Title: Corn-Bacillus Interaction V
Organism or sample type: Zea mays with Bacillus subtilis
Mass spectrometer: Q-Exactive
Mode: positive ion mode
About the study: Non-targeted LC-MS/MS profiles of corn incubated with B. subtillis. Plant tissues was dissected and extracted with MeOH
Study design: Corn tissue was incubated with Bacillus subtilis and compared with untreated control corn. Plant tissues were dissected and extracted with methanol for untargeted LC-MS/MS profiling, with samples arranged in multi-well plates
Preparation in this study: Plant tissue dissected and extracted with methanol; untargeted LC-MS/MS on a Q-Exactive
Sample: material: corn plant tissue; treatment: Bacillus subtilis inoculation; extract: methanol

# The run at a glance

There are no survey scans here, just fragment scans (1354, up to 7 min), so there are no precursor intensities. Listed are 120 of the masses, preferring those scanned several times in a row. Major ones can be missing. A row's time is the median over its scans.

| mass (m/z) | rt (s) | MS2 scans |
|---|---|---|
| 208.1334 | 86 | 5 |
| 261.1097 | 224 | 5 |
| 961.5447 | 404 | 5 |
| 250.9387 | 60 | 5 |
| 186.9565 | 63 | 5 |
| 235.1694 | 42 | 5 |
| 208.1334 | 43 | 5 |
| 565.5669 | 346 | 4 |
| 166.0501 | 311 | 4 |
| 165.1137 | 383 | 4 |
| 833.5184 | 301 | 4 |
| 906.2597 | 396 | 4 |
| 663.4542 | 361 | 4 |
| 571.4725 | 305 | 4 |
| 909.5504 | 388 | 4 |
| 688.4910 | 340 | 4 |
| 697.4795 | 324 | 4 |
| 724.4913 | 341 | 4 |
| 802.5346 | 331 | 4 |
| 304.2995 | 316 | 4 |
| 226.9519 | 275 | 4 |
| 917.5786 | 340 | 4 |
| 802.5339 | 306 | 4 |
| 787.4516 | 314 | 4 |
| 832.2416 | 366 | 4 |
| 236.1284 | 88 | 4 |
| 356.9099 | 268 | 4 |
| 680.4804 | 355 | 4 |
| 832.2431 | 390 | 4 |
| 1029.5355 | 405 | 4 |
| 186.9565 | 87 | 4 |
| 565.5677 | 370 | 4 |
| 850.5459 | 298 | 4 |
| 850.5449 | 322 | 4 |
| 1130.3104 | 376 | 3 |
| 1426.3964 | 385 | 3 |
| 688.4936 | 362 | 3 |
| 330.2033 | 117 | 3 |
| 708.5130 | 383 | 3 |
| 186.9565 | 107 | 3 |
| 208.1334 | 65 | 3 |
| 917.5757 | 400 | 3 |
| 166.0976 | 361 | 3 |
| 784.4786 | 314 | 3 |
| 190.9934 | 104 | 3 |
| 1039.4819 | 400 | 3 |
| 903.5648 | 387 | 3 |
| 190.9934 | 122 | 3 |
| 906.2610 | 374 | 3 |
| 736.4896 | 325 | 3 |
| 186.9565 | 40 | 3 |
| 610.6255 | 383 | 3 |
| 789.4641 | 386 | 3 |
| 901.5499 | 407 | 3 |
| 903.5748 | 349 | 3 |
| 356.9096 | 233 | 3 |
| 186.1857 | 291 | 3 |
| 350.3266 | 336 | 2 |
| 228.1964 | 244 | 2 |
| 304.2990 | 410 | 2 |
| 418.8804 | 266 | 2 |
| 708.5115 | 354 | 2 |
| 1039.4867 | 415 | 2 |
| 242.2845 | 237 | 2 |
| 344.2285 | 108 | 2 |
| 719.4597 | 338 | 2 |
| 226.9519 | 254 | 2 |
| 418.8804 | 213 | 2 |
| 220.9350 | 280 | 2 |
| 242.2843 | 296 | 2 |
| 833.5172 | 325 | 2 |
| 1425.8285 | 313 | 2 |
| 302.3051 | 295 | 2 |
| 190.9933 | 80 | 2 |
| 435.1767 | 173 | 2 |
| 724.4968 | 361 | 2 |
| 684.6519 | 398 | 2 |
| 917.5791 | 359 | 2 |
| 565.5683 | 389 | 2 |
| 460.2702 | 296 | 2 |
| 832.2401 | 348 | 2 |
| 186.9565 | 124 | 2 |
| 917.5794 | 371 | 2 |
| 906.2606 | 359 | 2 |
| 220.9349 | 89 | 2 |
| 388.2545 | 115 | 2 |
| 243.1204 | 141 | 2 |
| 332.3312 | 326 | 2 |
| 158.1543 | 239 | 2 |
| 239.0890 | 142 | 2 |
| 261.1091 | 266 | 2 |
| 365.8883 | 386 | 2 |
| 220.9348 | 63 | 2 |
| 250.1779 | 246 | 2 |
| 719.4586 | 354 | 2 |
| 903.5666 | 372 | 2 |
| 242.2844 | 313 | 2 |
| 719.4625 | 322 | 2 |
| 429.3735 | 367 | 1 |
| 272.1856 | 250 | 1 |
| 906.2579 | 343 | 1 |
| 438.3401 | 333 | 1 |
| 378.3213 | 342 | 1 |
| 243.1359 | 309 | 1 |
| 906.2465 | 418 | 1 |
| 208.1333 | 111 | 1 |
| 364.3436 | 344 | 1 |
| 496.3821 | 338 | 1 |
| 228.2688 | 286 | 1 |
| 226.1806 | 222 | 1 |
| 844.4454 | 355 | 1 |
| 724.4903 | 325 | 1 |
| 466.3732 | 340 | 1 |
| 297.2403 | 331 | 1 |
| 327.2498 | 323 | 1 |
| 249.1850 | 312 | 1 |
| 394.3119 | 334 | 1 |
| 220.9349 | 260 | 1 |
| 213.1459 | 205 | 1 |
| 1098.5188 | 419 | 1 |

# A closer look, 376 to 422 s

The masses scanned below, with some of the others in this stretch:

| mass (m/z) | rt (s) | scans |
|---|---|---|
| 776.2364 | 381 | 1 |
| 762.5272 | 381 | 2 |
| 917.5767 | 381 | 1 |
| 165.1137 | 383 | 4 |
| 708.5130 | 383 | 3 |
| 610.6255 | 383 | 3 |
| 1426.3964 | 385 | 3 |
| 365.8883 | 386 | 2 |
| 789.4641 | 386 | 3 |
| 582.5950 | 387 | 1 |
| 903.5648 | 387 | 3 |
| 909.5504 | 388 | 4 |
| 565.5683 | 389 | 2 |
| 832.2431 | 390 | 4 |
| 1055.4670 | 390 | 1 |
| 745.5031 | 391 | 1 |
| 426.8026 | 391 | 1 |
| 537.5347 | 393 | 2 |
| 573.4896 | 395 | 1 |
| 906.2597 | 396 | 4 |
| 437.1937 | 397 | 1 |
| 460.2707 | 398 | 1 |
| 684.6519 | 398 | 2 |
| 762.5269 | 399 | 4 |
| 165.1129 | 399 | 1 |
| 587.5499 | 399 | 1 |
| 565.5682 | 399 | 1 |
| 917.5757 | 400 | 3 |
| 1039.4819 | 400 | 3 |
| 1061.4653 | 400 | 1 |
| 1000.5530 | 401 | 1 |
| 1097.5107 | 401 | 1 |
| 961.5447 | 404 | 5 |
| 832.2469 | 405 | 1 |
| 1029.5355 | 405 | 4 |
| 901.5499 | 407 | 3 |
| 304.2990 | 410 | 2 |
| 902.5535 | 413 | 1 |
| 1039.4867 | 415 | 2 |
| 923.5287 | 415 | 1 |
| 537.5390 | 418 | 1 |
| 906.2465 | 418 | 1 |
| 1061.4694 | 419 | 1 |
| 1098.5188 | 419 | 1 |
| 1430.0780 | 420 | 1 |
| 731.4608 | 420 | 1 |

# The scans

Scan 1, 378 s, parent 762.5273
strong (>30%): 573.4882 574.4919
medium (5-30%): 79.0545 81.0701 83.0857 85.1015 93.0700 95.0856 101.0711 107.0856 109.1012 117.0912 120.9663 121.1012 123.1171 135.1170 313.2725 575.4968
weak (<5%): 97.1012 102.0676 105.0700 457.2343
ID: Fragments are those of a phosphatidylglycerol (or its isomer BMP). Mass fits PG 34:3, C40H73O10P, as [M+NH4]+.
Assigned peaks:
- 79.0545 C6H7+
- 81.0701 C6H9+
- 83.0857 C6H11+
- 85.1015 C6H13+
- 93.0700 C7H9+
- 95.0856 C7H11+
- 97.1012 C7H13+
- 105.0700 C8H9+
- 107.0856 C8H11+
- 109.1012 C8H13+
- 117.0912 C6H13O2+
- 121.1012 C9H13+
- 123.1171 C9H15+
- 135.1170 C10H15+
- 313.2725 C19H37O3+
- 573.4882 C37H65O4+

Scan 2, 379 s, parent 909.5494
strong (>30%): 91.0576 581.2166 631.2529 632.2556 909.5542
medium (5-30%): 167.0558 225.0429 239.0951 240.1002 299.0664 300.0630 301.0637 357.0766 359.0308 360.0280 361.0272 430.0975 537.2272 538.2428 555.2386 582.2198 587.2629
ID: Tentative composition C55H74N4NaO6+.
Structure candidates for C55H74N4O6 [M+Na]+, most likely first:
- 18% Bacteriochlorophyll B, CC=C1c2cc3[nH]c4c(c3C)C(=O)C(C(=O)OC)c4c3nc(cc4[nH]c(cc(n2)C1C)c(C(C)=O)c4C)C(C)C3CCC(=O)OCC=C(C)CCCC(C)CCCC(C)CCCC(C)C
- 3% C=Cc1c(C)c2cc3nc(c4c5[nH]c(cc6nc(cc1[nH]2)C(C)(CC)C6=O)c(C)c5C(=O)C4C(=O)OC)C(CCC(=O)OCC=C(C)CCCC(C)CCCC(C)CCCC(C)C)C3C
- 3% C=Cc1c(C)c2cc3nc(c4c5[nH]c(cc6nc(cc1[nH]2)C(CO)=C6CC)c(C)c5C(=O)C4C(=O)OC)C(CCC(=O)OCC=C(C)CCCC(C)CCCC(C)CCCC(C)C)C3C
- 76% none of these
Assigned peaks:
- 239.0951 C15H13NO2+•
- 538.2428 C31H35N2NaO5+•
- 581.2166 C34H30N4NaO4+
- 909.5542 C55H74N4NaO6+ precursor

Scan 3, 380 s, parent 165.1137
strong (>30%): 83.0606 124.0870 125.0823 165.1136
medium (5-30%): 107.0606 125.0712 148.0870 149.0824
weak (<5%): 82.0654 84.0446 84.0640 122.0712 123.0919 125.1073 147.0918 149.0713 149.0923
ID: The ion is C8H13N4+.
Assigned peaks:
- 83.0606 C4H7N2+ (C4H6N2 lost)
- 107.0606 C6H7N2+ (C2H6N2 lost)
- 124.0870 C6H10N3+ (C2H3N lost)
- 125.0823 C5H9N4+ (C3H4 lost)
- 148.0870 C8H10N3+ (NH3 lost)
- 149.0824 C7H9N4+ (CH4 lost)
- 165.1136 C8H13N4+ precursor

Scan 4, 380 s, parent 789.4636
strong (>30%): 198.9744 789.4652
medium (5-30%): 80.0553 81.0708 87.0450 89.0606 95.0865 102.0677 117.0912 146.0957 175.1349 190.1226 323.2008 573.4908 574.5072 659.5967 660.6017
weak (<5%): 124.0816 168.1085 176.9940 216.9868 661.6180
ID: Low-mass fragments fit 146.0957 C10H12N+, 117.0912 C6H13O2+, 95.0865 C7H11+, 89.0606 C4H9O2+, 87.0450 C4H7O2+, 81.0708 C6H9+.

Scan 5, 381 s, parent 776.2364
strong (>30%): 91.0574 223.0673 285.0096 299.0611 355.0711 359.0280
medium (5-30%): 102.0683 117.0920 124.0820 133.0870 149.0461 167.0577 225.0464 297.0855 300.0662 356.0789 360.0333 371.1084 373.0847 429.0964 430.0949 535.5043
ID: Likely siloxane background ion.

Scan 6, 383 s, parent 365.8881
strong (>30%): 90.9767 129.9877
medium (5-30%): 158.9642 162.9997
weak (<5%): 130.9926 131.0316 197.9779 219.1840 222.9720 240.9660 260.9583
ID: Likely inorganic or metal-containing ion.

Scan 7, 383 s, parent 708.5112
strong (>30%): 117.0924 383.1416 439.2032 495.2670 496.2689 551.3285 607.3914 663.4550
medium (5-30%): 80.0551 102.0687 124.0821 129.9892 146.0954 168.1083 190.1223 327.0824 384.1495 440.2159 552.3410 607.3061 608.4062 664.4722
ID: Losses from the precursor: C2H7N to 663.4550.

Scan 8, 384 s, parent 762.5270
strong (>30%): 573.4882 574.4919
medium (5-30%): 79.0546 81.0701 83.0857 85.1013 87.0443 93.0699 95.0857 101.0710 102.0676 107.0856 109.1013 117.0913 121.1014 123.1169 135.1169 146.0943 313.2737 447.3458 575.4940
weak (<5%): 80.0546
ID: [M+NH4]+ of PG 34:3, C40H73O10P (rule-based lipid annotation). Only the total of carbons and double bonds is known.
Assigned peaks:
- 79.0546 C6H7+
- 81.0701 C6H9+
- 83.0857 C6H11+
- 85.1013 C6H13+
- 87.0443 C4H7O2+
- 93.0699 C7H9+
- 95.0857 C7H11+
- 107.0856 C8H11+
- 109.1013 C8H13+
- 117.0913 C6H13O2+
- 121.1014 C9H13+
- 123.1169 C9H15+
- 135.1169 C10H15+
- 313.2737 C19H37O3+
- 447.3458 C28H47O4+
- 573.4882 C37H65O4+

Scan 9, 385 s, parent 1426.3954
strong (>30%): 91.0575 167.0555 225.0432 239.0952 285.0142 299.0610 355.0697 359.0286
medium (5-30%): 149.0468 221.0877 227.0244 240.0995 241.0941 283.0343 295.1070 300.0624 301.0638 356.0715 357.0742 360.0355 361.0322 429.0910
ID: Likely siloxane background ion.

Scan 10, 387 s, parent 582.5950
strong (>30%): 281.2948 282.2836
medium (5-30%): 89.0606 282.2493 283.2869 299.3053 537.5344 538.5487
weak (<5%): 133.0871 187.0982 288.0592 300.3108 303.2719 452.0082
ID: Tentative composition C36H76N3O2+.

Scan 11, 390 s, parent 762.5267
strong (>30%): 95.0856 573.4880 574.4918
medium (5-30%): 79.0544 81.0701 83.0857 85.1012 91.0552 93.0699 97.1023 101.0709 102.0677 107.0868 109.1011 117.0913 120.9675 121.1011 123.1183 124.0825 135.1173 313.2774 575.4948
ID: Lipid: PG 34:3 (C40H73O10P, [M+NH4]+).
Assigned peaks:
- 79.0544 C6H7+
- 81.0701 C6H9+
- 83.0857 C6H11+
- 85.1012 C6H13+
- 91.0552 C7H7+
- 93.0699 C7H9+
- 95.0856 C7H11+
- 109.1011 C8H13+
- 117.0913 C6H13O2+
- 121.1011 C9H13+
- 135.1173 C10H15+
- 573.4880 C37H65O4+

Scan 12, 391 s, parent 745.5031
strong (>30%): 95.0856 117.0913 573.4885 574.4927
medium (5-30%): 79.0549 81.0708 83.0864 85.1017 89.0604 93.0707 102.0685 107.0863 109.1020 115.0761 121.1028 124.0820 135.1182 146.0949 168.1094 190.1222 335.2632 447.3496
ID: Ion C40H74O10P+, likely [M+H]+ of C40H73O10P; structure open. Likely class: Glycerophospholipids.
Assigned peaks:
- 79.0549 C6H7+
- 81.0708 C6H9+
- 83.0864 C6H11+
- 85.1017 C6H13+
- 93.0707 C7H9+
- 95.0856 C7H11+
- 107.0863 C8H11+
- 109.1020 C8H13+
- 115.0761 C6H11O2+
- 117.0913 C6H13O2+
- 447.3496 C28H47O4+
- 573.4885 C37H65O4+
- 574.4927 C37H66O4+•

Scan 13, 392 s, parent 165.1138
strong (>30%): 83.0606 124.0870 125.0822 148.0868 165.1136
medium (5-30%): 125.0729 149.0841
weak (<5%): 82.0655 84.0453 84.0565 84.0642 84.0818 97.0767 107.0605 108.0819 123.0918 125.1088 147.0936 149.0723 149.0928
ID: The ion is C8H13N4+.
Assigned peaks:
- 83.0606 C4H7N2+ (C4H6N2 lost)
- 107.0605 C6H7N2+ (C2H6N2 lost)
- 123.0918 C7H11N2+ (CH2N2 lost)
- 124.0870 C6H10N3+ (C2H3N lost)
- 125.0822 C5H9N4+ (C3H4 lost)
- 148.0868 C8H10N3+ (NH3 lost)
- 165.1136 C8H13N4+ precursor

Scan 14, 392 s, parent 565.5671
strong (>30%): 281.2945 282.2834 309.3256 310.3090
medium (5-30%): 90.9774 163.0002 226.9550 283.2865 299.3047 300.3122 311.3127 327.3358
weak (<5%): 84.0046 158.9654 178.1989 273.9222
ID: [M+H]+ of C36H72N2O2; probably N-[2-(hexadecanoylamino)ethyl]octadecanamide, CCCCCCCCCCCCCCCCCC(=O)NCCNC(=O)CCCCCCCCCCCCCCC or a near isomer. Likely class: Fatty Acyls.
Assigned peaks:
- 281.2945 C18H37N2+
- 299.3047 C18H39N2O+
- 309.3256 C20H41N2+
- 310.3090 C20H40NO+
- 327.3358 C20H43N2O+

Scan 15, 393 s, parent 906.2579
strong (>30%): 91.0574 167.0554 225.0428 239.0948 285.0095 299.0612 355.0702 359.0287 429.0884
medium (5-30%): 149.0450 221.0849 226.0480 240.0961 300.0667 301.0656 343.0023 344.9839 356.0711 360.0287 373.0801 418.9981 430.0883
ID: Likely siloxane background ion.

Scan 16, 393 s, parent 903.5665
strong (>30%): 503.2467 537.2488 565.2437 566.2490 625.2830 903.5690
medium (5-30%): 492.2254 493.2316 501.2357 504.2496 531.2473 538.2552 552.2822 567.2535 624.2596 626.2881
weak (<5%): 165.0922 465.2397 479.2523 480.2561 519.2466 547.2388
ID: Tentative composition C55H75N4O7+.
Assigned peaks:
- 465.2397 C27H33N2O5+
- 492.2254 C28H32N2O6+•
- 493.2316 C28H33N2O6+
- 503.2467 C32H31N4O2+
- 504.2496 C29H34N3O5+
- 519.2466 C30H35N2O6+
- 531.2473 C31H35N2O6+
- 537.2488 C32H33N4O4+
- 538.2552 C29H36N3O7+
- 565.2437 C33H33N4O5+
- 624.2596 C35H36N4O7+•
- 903.5690 C55H75N4O7+ precursor

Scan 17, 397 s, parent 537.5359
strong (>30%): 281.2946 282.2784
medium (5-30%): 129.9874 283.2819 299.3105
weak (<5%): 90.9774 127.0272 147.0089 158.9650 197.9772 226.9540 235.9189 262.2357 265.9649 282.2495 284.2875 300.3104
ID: Tentative composition C34H69N2O2+. The call may need more than this one scan.
Structure candidates for C34H68N2O2 [M+H]+, most likely first:
- 48% N-[2-(hexadecanoylamino)ethyl]hexadecanamide, CCCCCCCCCCCCCCCC(=O)NCCNC(=O)CCCCCCCCCCCCCCC
- 52% none of these
Assigned peaks:
- 281.2946 C18H37N2+
- 282.2784 C18H36NO+

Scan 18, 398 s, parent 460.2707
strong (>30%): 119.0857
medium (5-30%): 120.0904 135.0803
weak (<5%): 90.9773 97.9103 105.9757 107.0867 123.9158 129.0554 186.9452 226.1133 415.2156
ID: Low-mass fragments fit 119.0857 C9H11+. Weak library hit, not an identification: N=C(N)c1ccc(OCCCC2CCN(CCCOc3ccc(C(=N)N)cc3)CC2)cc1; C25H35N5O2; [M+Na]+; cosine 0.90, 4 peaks.

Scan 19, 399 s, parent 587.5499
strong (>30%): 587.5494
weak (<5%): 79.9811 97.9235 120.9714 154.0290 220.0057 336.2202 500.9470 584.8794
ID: Likely inorganic or metal-containing ion.

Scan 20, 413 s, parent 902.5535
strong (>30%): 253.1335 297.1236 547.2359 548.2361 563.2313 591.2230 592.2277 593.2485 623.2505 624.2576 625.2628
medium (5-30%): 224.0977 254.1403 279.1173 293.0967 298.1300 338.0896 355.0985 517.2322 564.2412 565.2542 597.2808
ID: Tentative composition C55H73N4O7+. The selected precursor is its M+1 isotope peak.

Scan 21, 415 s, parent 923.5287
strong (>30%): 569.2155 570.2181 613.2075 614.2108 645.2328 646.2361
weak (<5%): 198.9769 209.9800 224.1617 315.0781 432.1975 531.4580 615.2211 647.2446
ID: Tentative composition C55H72N4NaO7+. Another ion of the same compound would help confirm this.
Assigned peaks:
- 613.2075 C34H30N4NaO6+
- 647.2446 C35H36N4NaO7+

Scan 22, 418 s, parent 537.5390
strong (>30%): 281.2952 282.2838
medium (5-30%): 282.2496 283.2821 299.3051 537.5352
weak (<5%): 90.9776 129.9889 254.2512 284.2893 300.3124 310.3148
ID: Tentative composition C34H69N2O2+. This scan alone may not settle the call. Some main peaks are unassigned, so the spectrum may be mixed.

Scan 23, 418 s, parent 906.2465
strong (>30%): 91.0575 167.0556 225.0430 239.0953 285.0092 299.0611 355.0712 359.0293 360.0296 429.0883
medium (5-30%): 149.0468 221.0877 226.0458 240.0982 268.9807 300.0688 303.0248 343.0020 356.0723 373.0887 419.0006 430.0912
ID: Likely siloxane background ion.

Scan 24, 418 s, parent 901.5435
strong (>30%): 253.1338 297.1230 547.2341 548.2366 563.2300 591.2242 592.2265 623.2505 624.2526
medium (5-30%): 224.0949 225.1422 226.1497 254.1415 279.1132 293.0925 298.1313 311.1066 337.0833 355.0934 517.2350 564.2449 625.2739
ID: Ion C55H73N4O7+, likely [M+H]+ of C55H72N4O7; structure open.
Structure candidates for C55H72N4O7 [M+H]+, most likely first:
- 26% C=CC1=C(C)C2=NC1=CC1=NC(=C(CC)C1=CO)C=c1[nH]c3c(c1C)C(=O)C(O)(C(=O)OC)C=3C1=NC(=C2)C(C)C1CCC(=O)OCC=C(C)CCCC(C)CCCC(C)CCCC(C)C
- 74% none of these
Assigned peaks:
- 224.0949 C14H12N2O+•
- 253.1338 C16H17N2O+
- 254.1415 C16H18N2O+•
- 279.1132 C17H15N2O2+
- 293.0925 C17H13N2O3+
- 297.1230 C17H17N2O3+
- 298.1313 C17H18N2O3+•
- 311.1066 C22H15O2+
- 337.0833 C18H13N2O5+
- 355.0934 C18H15N2O6+
- 547.2341 C33H31N4O4+
- 563.2300 C33H31N4O5+
- 591.2242 C34H31N4O6+
- 623.2505 C35H35N4O7+

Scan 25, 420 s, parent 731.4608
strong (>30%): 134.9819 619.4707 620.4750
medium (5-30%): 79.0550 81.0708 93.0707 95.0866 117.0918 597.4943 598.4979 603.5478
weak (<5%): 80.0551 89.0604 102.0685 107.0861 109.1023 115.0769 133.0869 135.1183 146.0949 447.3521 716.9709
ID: Ion C40H69NaO8P+, likely [M+Na]+ of C40H69O8P; structure open. This scan alone may not settle the call.
Assigned peaks:
- 79.0550 C6H7+
- 81.0708 C6H9+
- 93.0707 C7H9+
- 107.0861 C8H11+
- 117.0918 C6H13O2+
- 134.9819 CH5NaO4P+

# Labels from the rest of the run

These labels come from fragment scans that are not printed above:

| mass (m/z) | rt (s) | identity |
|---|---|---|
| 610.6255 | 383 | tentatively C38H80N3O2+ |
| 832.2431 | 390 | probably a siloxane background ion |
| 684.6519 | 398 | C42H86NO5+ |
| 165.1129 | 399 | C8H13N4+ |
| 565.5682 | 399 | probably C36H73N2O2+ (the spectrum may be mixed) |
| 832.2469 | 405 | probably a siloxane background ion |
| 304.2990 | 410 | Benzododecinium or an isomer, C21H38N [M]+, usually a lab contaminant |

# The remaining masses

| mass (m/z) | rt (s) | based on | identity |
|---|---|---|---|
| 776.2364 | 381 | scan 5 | probably a siloxane background ion |
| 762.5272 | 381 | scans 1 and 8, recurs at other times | PG 34:3 or its isomer BMP, C40H73O10P [M+NH4]+ (perhaps background, or a peak's tail) |
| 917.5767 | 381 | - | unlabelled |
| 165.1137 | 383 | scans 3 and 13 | C8H13N4+ |
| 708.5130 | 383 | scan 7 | unlabelled |
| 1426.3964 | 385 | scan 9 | probably a siloxane background ion |
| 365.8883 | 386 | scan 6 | probably an inorganic or metal-containing ion |
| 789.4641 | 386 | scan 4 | unlabelled |
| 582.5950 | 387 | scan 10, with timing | probably [M+NH4]+ of the molecule that gives 565.5683 (likely N-[2-(hexadecanoylamino)ethyl]octadecanamide or an isomer), usually a lab contaminant |
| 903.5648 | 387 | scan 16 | tentatively C55H75N4O7+ |
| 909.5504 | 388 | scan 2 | tentatively C55H74N4NaO6+ |
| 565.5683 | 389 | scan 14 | likely N-[2-(hexadecanoylamino)ethyl]octadecanamide or an isomer, C36H72N2O2 [M+H]+, usually a lab contaminant |
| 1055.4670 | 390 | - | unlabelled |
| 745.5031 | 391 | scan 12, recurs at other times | probably C40H73O10P [M+H]+ (perhaps background, or a peak's tail) |
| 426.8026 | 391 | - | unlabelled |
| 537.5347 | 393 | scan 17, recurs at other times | tentatively C34H69N2O2+ (perhaps background, or a peak's tail) |
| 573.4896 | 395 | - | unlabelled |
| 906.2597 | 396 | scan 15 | probably a siloxane background ion |
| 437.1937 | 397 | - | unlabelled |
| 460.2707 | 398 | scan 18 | unlabelled |
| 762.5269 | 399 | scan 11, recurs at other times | PG 34:3 or its isomer BMP, C40H73O10P [M+NH4]+ (perhaps background, or a peak's tail) |
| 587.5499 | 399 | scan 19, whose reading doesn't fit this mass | unlabelled |
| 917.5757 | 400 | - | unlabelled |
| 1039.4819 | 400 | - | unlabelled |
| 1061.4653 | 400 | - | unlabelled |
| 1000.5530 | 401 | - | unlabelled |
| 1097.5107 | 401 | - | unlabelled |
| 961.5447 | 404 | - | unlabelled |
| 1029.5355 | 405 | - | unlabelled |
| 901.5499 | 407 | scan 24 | probably C55H72N4O7 [M+H]+ |
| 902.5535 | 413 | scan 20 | perhaps an isotope peak of C55H73N4O7+ |
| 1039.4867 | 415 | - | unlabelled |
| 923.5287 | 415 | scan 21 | tentatively C55H72N4NaO7+ |
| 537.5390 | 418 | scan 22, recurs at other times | tentatively C34H69N2O2+ (the spectrum may be mixed) (perhaps background, or a peak's tail) |
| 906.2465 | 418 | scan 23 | probably a siloxane background ion |
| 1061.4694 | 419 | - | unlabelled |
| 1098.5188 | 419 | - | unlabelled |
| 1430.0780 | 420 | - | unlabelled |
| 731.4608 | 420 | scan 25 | probably C40H69O8P [M+Na]+ |

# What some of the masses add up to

- At 389 s, 2 masses probably come from one molecule, likely N-[2-(hexadecanoylamino)ethyl]octadecanamide or an isomer (C36H72N2O2), usually a lab contaminant: 565.5683 [M+H]+ and 582.5950 [M+NH4]+.